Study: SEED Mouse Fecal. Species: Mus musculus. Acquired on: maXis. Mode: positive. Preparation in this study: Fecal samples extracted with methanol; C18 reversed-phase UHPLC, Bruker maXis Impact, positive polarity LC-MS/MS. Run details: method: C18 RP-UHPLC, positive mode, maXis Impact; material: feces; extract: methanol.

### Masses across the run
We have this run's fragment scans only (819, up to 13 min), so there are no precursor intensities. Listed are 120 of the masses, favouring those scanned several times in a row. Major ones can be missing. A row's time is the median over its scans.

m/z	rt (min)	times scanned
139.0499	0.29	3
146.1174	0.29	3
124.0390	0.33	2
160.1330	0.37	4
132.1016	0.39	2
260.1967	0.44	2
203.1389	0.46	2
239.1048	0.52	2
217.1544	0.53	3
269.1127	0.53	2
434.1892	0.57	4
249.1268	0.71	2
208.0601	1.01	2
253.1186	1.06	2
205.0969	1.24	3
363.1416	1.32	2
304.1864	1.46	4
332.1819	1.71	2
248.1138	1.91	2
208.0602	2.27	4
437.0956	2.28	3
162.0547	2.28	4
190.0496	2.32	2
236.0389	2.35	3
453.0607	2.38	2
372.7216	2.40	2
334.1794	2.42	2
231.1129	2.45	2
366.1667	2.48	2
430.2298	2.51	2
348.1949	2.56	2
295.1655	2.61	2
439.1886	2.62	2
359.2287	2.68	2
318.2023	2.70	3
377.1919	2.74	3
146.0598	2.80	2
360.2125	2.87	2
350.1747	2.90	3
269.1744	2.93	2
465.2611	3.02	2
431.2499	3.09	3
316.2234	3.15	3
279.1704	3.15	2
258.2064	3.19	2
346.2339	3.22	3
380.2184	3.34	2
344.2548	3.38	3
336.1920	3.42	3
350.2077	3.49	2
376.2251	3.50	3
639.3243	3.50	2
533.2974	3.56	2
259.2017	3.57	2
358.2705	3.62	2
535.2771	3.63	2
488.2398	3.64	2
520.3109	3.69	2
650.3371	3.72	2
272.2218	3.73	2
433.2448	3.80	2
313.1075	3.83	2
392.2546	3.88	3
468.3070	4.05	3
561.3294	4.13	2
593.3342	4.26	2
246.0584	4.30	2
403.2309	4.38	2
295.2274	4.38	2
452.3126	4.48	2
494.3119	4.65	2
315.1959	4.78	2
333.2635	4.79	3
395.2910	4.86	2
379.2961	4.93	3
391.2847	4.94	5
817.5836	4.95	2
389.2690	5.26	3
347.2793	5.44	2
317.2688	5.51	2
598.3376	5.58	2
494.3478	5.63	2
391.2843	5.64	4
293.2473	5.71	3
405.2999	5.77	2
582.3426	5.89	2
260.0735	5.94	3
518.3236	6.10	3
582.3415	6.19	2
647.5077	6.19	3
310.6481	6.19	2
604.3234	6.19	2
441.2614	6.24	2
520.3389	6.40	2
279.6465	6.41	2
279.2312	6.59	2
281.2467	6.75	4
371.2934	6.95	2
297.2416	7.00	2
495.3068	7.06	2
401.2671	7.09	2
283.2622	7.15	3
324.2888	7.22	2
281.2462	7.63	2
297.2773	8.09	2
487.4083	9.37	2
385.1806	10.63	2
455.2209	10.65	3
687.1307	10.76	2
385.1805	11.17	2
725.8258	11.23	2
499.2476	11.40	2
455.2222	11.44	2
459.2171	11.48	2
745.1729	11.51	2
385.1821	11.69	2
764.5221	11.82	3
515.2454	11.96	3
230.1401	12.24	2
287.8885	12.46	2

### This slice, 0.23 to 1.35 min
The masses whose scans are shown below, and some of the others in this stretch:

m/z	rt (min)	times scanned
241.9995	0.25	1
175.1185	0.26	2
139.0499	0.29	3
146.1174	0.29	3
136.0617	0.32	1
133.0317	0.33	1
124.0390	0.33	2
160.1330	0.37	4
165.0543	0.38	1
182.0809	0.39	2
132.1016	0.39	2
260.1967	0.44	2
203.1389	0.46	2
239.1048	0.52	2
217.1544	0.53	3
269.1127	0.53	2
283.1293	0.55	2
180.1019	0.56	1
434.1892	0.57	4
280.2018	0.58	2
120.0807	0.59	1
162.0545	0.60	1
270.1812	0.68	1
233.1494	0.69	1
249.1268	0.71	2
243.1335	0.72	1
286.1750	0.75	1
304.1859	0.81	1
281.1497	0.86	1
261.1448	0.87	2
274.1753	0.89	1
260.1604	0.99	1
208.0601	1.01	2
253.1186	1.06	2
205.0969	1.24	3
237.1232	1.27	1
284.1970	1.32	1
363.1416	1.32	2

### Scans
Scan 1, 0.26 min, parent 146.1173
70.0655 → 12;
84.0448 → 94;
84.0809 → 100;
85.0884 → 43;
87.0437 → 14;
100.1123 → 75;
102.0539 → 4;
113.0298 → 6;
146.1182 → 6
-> Level 3: related to the [M+H]+ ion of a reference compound, CC(O)CNC(C)C(=O)O, with +CH2 -O (-1.9793 Da). That gives C7H15NO2 ([M+H]+). The formula is firmer than the structure.
Peaks:
  70.0655 C4H8N+ loss of C3H8O2
  84.0448 C4H6NO+
  84.0809 C5H10N+ loss of C2H6O2
  100.1123 C6H14N+ loss of CH2O2
  102.0539 C4H8NO2+ loss of C3H8
  146.1182 C7H16NO2+ (precursor)

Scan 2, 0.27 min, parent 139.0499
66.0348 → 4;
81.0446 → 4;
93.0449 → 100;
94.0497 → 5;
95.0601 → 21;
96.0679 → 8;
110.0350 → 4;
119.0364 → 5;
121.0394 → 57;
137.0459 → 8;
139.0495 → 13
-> Level 2: Urocanic acid | C6H6N2O2 | [M+H]+ | O=C(O)C=Cc1cnc[nH]1.
Peaks:
  66.0348 C4H4N+ loss of C2H3NO2
  93.0449 C5H5N2+ loss of CH2O2
  95.0601 C5H7N2+ loss of CO2
  121.0394 C6H5N2O+ loss of H2O

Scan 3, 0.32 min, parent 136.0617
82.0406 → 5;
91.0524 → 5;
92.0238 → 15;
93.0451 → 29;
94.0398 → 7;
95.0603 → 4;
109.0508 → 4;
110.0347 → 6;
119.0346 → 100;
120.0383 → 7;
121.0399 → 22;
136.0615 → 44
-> [M+H]+ of C5H5N5. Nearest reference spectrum Adenine, Nc1ncnc2[nH]cnc12; the fit is partial, so an isomer is as likely.
Peaks:
  82.0406 C3H4N3+ loss of C2H2N2
  92.0238 C4H2N3+ loss of CH4N2
  94.0398 C4H4N3+ loss of CH2N2
  109.0508 C4H5N4+ loss of HCN
  119.0346 C5H3N4+ loss of NH3
  136.0615 C5H6N5+ (precursor)

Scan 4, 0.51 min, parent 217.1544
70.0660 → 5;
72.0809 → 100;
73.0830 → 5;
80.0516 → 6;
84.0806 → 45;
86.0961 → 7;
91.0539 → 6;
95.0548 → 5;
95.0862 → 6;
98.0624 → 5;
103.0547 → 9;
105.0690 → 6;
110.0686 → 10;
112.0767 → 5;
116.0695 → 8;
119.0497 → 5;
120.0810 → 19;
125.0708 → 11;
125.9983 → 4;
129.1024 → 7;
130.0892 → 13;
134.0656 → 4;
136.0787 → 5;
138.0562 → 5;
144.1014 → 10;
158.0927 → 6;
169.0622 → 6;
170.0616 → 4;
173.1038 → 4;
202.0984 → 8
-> C10H21N2O3+; most likely C10H20N2O3 as [M+H]+. No structure assigned.
Peaks:
  70.0660 C4H8N+
  72.0809 C4H10N+
  84.0806 C5H10N+
  86.0961 C5H12N+
  91.0539 C7H7+
  95.0862 C7H11+
  103.0547 C8H7+
  105.0690 C8H9+
  116.0695 C5H10NO2+
  119.0497 C8H7O+
  120.0810 C8H10N+
  129.1024 C6H13N2O+ loss of C4H8O2
  144.1014 C7H14NO2+ loss of C3H7NO

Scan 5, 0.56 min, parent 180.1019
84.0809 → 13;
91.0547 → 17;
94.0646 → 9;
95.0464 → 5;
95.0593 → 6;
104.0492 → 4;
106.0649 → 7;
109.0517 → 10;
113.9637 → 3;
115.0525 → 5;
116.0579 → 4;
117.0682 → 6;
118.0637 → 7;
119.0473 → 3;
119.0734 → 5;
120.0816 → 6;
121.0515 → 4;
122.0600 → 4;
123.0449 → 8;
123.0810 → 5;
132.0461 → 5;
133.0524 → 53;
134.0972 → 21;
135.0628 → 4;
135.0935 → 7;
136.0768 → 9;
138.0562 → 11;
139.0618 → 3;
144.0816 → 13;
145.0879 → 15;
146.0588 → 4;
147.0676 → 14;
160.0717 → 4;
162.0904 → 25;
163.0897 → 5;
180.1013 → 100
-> C10H14NO2+; most likely C10H13NO2 as [M+H]+. No structure assigned.
Peaks:
  84.0809 C5H10N+ loss of C5H4O2
  91.0547 C7H7+ loss of C3H7NO2
  94.0646 C6H8N+ loss of C4H6O2
  104.0492 C7H6N+ loss of C3H8O2
  106.0649 C7H8N+ loss of C3H6O2
  109.0517 C6H7NO+•
  120.0816 C8H10N+ loss of C2H4O2
  122.0600 C7H8NO+ loss of C3H6O
  123.0449 C7H7O2+ loss of C3H7N
  123.0810 C8H11O+ loss of C2H3NO
  133.0524 C8H7NO+•
  134.0972 C9H12N+ loss of CH2O2
  145.0879 C10H11N+•
  146.0588 C9H8NO+
  147.0676 C9H9NO+•
  162.0904 C10H12NO+ loss of H2O
  180.1013 C10H14NO2+ (precursor)

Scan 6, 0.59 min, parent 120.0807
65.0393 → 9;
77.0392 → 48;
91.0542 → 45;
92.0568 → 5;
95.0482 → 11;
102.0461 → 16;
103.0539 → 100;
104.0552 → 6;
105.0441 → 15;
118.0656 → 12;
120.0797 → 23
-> Ion formula C8H10N+; adduct and structure open.
Peaks:
  65.0393 C5H5+ loss of C3H5N
  77.0392 C6H5+ loss of C2H5N
  91.0542 C7H7+ loss of CH3N
  102.0461 C8H6+•
  103.0539 C8H7+ loss of NH3
  120.0797 C8H10N+ (precursor)

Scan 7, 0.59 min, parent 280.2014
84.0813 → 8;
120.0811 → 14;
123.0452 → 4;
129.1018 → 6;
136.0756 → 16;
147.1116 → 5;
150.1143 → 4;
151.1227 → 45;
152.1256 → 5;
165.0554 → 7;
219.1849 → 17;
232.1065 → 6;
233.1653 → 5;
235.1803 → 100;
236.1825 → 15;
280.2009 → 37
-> Ion formula C15H26N3O2+; adduct and structure open.
Peaks:
  84.0813 C5H10N+
  120.0811 C8H10N+
  129.1018 C6H13N2O+
  136.0756 C8H10NO+
  147.1116 C6H15N2O2+
  151.1227 C9H15N2+
  219.1849 C14H23N2+ loss of CH3NO2
  233.1653 C14H21N2O+ loss of CH5NO
  235.1803 C14H23N2O+ loss of CH3NO
  280.2009 C15H26N3O2+ (precursor)

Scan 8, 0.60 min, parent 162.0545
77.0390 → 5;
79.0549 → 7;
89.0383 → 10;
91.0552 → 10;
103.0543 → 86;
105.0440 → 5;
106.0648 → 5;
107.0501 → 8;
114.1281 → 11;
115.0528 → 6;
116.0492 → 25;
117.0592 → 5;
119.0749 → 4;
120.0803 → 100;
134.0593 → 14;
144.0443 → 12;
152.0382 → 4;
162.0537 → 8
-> C9H8NO2+; most likely C9H7NO2 as [M+H]+. No structure assigned.
Possible structures for C9H7NO2 [M+H]+ (probability):
  2,8-Quinolinediol, O=c1ccc2cccc(O)c2[nH]1 (0.07)
  Jineol, Oc1cnc2c(O)cccc2c1 (0.07)
  something else (0.86)
Peaks:
  77.0390 C6H5+ loss of C3H3NO2
  79.0549 C6H7+ loss of C3HNO2
  89.0383 C7H5+ loss of C2H3NO2
  103.0543 C8H7+ loss of CHNO2
  106.0648 C7H8N+ loss of C2O2
  116.0492 C8H6N+ loss of CH2O2
  134.0593 C8H8NO+ loss of CO
  144.0443 C9H6NO+ loss of H2O
  162.0537 C9H8NO2+ (precursor)

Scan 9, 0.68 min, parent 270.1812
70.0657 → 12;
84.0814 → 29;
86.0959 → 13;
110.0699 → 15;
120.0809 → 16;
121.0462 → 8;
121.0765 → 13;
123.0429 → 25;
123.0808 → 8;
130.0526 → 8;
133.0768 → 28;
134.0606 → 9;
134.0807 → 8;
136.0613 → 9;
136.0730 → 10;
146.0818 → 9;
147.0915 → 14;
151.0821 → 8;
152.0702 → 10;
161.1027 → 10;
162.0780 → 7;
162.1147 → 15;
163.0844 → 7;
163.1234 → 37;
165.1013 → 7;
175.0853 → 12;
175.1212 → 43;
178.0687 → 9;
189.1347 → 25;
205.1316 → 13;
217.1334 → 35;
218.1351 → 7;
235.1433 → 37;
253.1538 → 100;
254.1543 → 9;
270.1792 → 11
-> Precursor loses NH3 to 253.1538, H2O + NH3 to 235.1433. By mass alone: 146.0818 C6H12NO3+, 123.0808 C8H11O+, 120.0809 C8H10N+, 86.0959 C5H12N+, 84.0814 C5H10N+, 70.0657 C4H8N+.

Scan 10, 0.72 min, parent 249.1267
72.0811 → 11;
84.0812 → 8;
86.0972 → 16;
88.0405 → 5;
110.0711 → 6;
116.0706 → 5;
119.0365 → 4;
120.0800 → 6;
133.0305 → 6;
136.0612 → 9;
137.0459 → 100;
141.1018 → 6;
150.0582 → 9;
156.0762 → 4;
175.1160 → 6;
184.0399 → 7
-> By mass alone: 116.0706 C5H10NO2+, 86.0972 C5H12N+, 84.0812 C5H10N+, 72.0811 C4H10N+.

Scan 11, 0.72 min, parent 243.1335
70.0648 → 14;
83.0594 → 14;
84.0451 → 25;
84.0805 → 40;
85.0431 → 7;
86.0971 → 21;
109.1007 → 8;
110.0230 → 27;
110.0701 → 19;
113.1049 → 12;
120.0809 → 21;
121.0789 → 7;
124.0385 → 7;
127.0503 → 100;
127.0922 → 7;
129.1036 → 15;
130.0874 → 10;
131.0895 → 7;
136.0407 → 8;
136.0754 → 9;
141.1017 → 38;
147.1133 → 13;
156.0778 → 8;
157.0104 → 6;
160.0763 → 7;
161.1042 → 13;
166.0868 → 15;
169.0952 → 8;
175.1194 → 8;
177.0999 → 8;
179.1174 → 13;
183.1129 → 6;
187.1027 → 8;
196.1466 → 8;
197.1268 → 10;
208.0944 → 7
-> C11H19N2O4+; most likely C11H18N2O4 as [M+H]+. No structure assigned.
Peaks:
  70.0648 C4H8N+
  83.0594 C4H7N2+
  84.0451 C4H6NO+
  84.0805 C5H10N+
  86.0971 C5H12N+
  109.1007 C8H13+
  110.0230 C5H4NO2+
  120.0809 C8H10N+
  124.0385 C6H6NO2+
  127.0503 C5H7N2O2+
  136.0754 C8H10NO+
  141.1017 C7H13N2O+
  147.1133 C6H15N2O2+ loss of C5H4O2
  160.0763 C10H10NO+
  166.0868 C9H12NO2+ loss of C2H7NO2
  179.1174 C10H15N2O+ loss of CH2O2 + H2O
  183.1129 C9H15N2O2+ loss of C2H4O2
  197.1268 C10H17N2O2+ loss of CH2O2

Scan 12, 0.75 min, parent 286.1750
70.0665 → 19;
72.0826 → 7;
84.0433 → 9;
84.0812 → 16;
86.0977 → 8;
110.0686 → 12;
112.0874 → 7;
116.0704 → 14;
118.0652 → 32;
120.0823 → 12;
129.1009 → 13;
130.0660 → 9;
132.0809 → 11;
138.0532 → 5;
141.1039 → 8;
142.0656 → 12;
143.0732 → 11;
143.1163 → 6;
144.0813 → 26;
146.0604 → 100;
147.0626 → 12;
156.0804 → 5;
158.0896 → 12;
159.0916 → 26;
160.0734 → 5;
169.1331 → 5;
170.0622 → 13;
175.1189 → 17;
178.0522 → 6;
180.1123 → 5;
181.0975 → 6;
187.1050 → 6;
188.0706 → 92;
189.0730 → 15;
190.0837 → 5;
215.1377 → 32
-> Ion formula probably C13H24N3O4+. Another ion of the same compound would help confirm this.
Peaks:
  84.0433 C4H6NO+
  84.0812 C5H10N+
  112.0874 C5H10N3+
  116.0704 C5H10NO2+
  118.0652 C8H8N+
  129.1009 C6H13N2O+
  132.0809 C9H10N+
  142.0656 C10H8N+
  143.0732 C10H9N+•
  144.0813 C10H10N+
  146.0604 C9H8NO+
  156.0804 C11H10N+
  159.0916 C10H11N2+
  169.1331 C9H17N2O+
  180.1123 C9H14N3O+
  181.0975 C9H13N2O2+
  215.1377 C10H19N2O3+ loss of C3H5NO

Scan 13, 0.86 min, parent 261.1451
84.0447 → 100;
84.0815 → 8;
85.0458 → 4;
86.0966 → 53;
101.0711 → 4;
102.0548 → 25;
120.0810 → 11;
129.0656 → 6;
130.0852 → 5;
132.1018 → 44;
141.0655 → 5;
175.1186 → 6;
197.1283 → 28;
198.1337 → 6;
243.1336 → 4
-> C11H21N2O5+; most likely C11H20N2O5 as [M+H]+. No structure assigned.
Possible structures for C11H20N2O5 [M+H]+ (probability):
  Glu-Leu, CC(C)CC(NC(=O)C(N)CCC(=O)O)C(=O)O (0.50)
  glutamylisoleucine, CCC(C)C(NC(=O)C(N)CCC(=O)O)C(=O)O (0.04)
  something else (0.46)
Peaks:
  84.0447 C4H6NO+
  84.0815 C5H10N+
  86.0966 C5H12N+
  101.0711 C4H9N2O+
  102.0548 C4H8NO2+
  120.0810 C8H10N+
  129.0656 C5H9N2O2+
  130.0852 C6H12NO2+
  132.1018 C6H14NO2+
  141.0655 C6H9N2O2+
  197.1283 C10H17N2O2+ loss of CH2O2 + H2O
  243.1336 C11H19N2O4+ loss of H2O

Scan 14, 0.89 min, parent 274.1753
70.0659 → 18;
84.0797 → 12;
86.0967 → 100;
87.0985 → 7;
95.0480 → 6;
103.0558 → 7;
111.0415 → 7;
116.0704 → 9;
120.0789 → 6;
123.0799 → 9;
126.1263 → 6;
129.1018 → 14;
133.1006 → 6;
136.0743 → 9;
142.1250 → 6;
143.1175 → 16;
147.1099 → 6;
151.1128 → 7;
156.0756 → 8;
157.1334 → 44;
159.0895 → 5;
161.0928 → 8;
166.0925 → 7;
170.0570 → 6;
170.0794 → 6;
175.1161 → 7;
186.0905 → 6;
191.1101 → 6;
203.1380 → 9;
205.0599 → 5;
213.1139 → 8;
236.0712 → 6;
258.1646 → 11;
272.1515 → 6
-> Ion formula probably C12H24N3O4+.
Possible structures for C12H23N3O4 [M+H]+ (probability):
  Leu-Ala-Ala, CC(C)CC(N)C(=O)NC(C)C(=O)NC(C)C(=O)O (0.06)
  Ile-Ala-Ala, CCC(C)C(N)C(=O)NC(C)C(=O)NC(C)C(=O)O (0.06)
  Ala-Ile-Ala, CCC(C)C(NC(=O)C(C)N)C(=O)NC(C)C(=O)O (0.06)
  Ala-Leu-Ala, CC(C)CC(NC(=O)C(C)N)C(=O)NC(C)C(=O)O (0.04)
  something else (0.78)
Peaks:
  70.0659 C4H8N+
  84.0797 C5H10N+
  86.0967 C5H12N+
  95.0480 C6H7O+
  116.0704 C5H10NO2+
  123.0799 C8H11O+
  129.1018 C6H13N2O+
  133.1006 C10H13+
  143.1175 C7H15N2O+
  156.0756 C6H10N3O2+
  157.1334 C8H17N2O+
  161.0928 C6H13N2O3+
  203.1380 C9H19N2O3+ loss of C3H5NO

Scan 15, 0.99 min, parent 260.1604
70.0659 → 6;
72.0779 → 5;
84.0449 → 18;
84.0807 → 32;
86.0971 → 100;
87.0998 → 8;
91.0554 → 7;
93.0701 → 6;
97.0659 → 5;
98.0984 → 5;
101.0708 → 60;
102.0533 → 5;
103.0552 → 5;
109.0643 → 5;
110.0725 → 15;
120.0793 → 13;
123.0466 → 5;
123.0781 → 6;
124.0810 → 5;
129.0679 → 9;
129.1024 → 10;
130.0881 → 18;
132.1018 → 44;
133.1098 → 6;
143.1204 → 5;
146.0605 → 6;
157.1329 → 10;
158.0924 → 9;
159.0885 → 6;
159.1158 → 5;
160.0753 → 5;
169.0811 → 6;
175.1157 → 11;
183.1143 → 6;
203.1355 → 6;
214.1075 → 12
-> C11H22N3O4+; most likely C11H21N3O4 as [M+H]+. No structure assigned.
Peaks:
  70.0659 C4H8N+
  84.0449 C4H6NO+
  84.0807 C5H10N+
  86.0971 C5H12N+
  93.0701 C7H9+
  101.0708 C4H9N2O+
  109.0643 C7H9O+
  129.1024 C6H13N2O+
  132.1018 C6H14NO2+
  146.0605 C9H8NO+
  157.1329 C8H17N2O+
  158.0924 C6H12N3O2+
  160.0753 C10H10NO+
  214.1075 C10H16NO4+ loss of CH6N2

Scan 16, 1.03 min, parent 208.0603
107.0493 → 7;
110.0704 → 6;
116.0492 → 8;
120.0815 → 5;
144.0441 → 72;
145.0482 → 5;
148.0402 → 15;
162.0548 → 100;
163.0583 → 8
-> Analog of 2-oxo-1,2,3,4-tetrahydroquinoline-4-carboxylic acid (O=C1CC(C(=O)O)c2ccccc2N1); mass difference +15.9949, +O. Likely C10H9NO4, observed as [M+H]+. Most simply an extra oxygen (hydroxylated or oxidized form), position undetermined. The formula is firmer than the structure.
Peaks:
  107.0493 C7H7O+
  144.0441 C9H6NO+ loss of CH2O2 + H2O
  162.0548 C9H8NO2+ loss of CH2O2

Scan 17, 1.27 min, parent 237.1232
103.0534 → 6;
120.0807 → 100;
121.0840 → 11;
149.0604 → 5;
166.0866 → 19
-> C12H17N2O3+; most likely C12H16N2O3 as [M+H]+. No structure assigned. Likely class: Carboxylic acids and derivatives.
Possible structures for C12H16N2O3 [M+H]+ (probability):
  2-(ethylcarbamoylamino)-3-phenylpropanoic acid, CCNC(=O)NC(Cc1ccccc1)C(=O)O (0.14)
  Ala-phe, CC(N)C(=O)NC(Cc1ccccc1)C(=O)O (0.11)
  beta-Ala-Phe, NCCC(=O)NC(Cc1ccccc1)C(=O)O (0.05)
  something else (0.70)
Peaks:
  103.0534 C8H7+
  120.0807 C8H10N+
  149.0604 C9H9O2+ loss of C3H8N2O
  166.0866 C9H12NO2+ loss of C3H5NO

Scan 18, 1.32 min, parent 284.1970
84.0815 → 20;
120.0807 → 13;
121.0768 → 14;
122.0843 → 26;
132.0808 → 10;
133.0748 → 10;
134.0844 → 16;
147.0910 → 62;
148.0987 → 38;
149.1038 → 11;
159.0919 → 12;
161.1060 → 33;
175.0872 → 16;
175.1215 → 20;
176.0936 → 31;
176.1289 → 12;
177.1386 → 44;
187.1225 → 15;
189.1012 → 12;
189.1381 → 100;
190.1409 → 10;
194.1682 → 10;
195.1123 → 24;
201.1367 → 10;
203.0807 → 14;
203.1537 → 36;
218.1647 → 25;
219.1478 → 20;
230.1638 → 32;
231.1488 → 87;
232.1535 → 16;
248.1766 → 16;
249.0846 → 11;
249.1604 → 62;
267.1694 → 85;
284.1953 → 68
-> C14H26N3O3+; most likely C14H25N3O3 as [M+H]+. No structure assigned.
Peaks:
  84.0815 C5H10N+
  120.0807 C8H10N+
  121.0768 C7H9N2+
  122.0843 C7H10N2+•
  132.0808 C9H10N+
  133.0748 C8H9N2+
  134.0844 C8H10N2+•
  147.0910 C9H11N2+
  148.0987 C9H12N2+•
  175.1215 C11H15N2+
  176.1289 C8H18NO3+
  177.1386 C11H17N2+
  187.1225 C12H15N2+
  189.1012 C11H13N2O+
  189.1381 C12H17N2+
  195.1123 C10H15N2O2+ loss of C4H11NO
  203.1537 C13H19N2+
  218.1647 C13H20N3+
  219.1478 C13H19N2O+
  230.1638 C14H20N3+ loss of 3 H2O
  231.1488 C14H19N2O+ loss of 2 H2O + NH3
  248.1766 C14H22N3O+ loss of 2 H2O
  249.1604 C14H21N2O2+ loss of H2O + NH3
  267.1694 C14H23N2O3+ loss of NH3
  284.1953 C14H26N3O3+ (precursor)

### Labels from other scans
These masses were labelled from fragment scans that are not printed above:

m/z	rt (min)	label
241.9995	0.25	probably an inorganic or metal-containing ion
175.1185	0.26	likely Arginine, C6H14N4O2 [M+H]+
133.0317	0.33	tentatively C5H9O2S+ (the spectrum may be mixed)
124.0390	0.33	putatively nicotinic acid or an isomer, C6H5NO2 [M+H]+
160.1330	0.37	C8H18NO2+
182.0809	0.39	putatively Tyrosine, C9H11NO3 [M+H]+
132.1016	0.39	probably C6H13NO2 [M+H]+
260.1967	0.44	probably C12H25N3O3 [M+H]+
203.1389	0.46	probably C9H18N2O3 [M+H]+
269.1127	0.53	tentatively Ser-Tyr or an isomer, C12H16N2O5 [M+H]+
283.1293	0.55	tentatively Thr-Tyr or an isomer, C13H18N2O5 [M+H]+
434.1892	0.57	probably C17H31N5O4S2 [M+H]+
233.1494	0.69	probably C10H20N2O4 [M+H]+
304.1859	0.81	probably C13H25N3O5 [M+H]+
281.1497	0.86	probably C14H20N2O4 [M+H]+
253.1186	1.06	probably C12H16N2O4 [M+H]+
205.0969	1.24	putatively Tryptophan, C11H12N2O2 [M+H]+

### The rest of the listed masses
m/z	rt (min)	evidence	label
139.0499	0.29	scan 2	putatively Urocanic acid, C6H6N2O2 [M+H]+
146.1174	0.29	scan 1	probably C7H15NO2 [M+H]+
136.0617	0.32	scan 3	tentatively Adenine or an isomer, C5H5N5 [M+H]+
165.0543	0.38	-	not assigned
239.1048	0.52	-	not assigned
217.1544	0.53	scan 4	probably C10H20N2O3 [M+H]+
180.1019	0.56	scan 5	probably C10H13NO2 [M+H]+
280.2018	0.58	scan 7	C15H26N3O2+
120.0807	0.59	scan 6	C8H10N+
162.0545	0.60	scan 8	probably C9H7NO2 [M+H]+
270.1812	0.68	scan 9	not assigned
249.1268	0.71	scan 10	not assigned
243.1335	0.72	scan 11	probably C11H18N2O4 [M+H]+
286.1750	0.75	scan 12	tentatively C13H24N3O4+
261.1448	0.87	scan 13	probably C11H20N2O5 [M+H]+
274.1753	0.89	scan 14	tentatively C12H24N3O4+
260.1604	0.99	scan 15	probably C11H21N3O4 [M+H]+
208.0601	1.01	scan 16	probably C10H9NO4 [M+H]+
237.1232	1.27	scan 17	probably C12H16N2O3 [M+H]+
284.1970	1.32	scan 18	probably C14H25N3O3 [M+H]+
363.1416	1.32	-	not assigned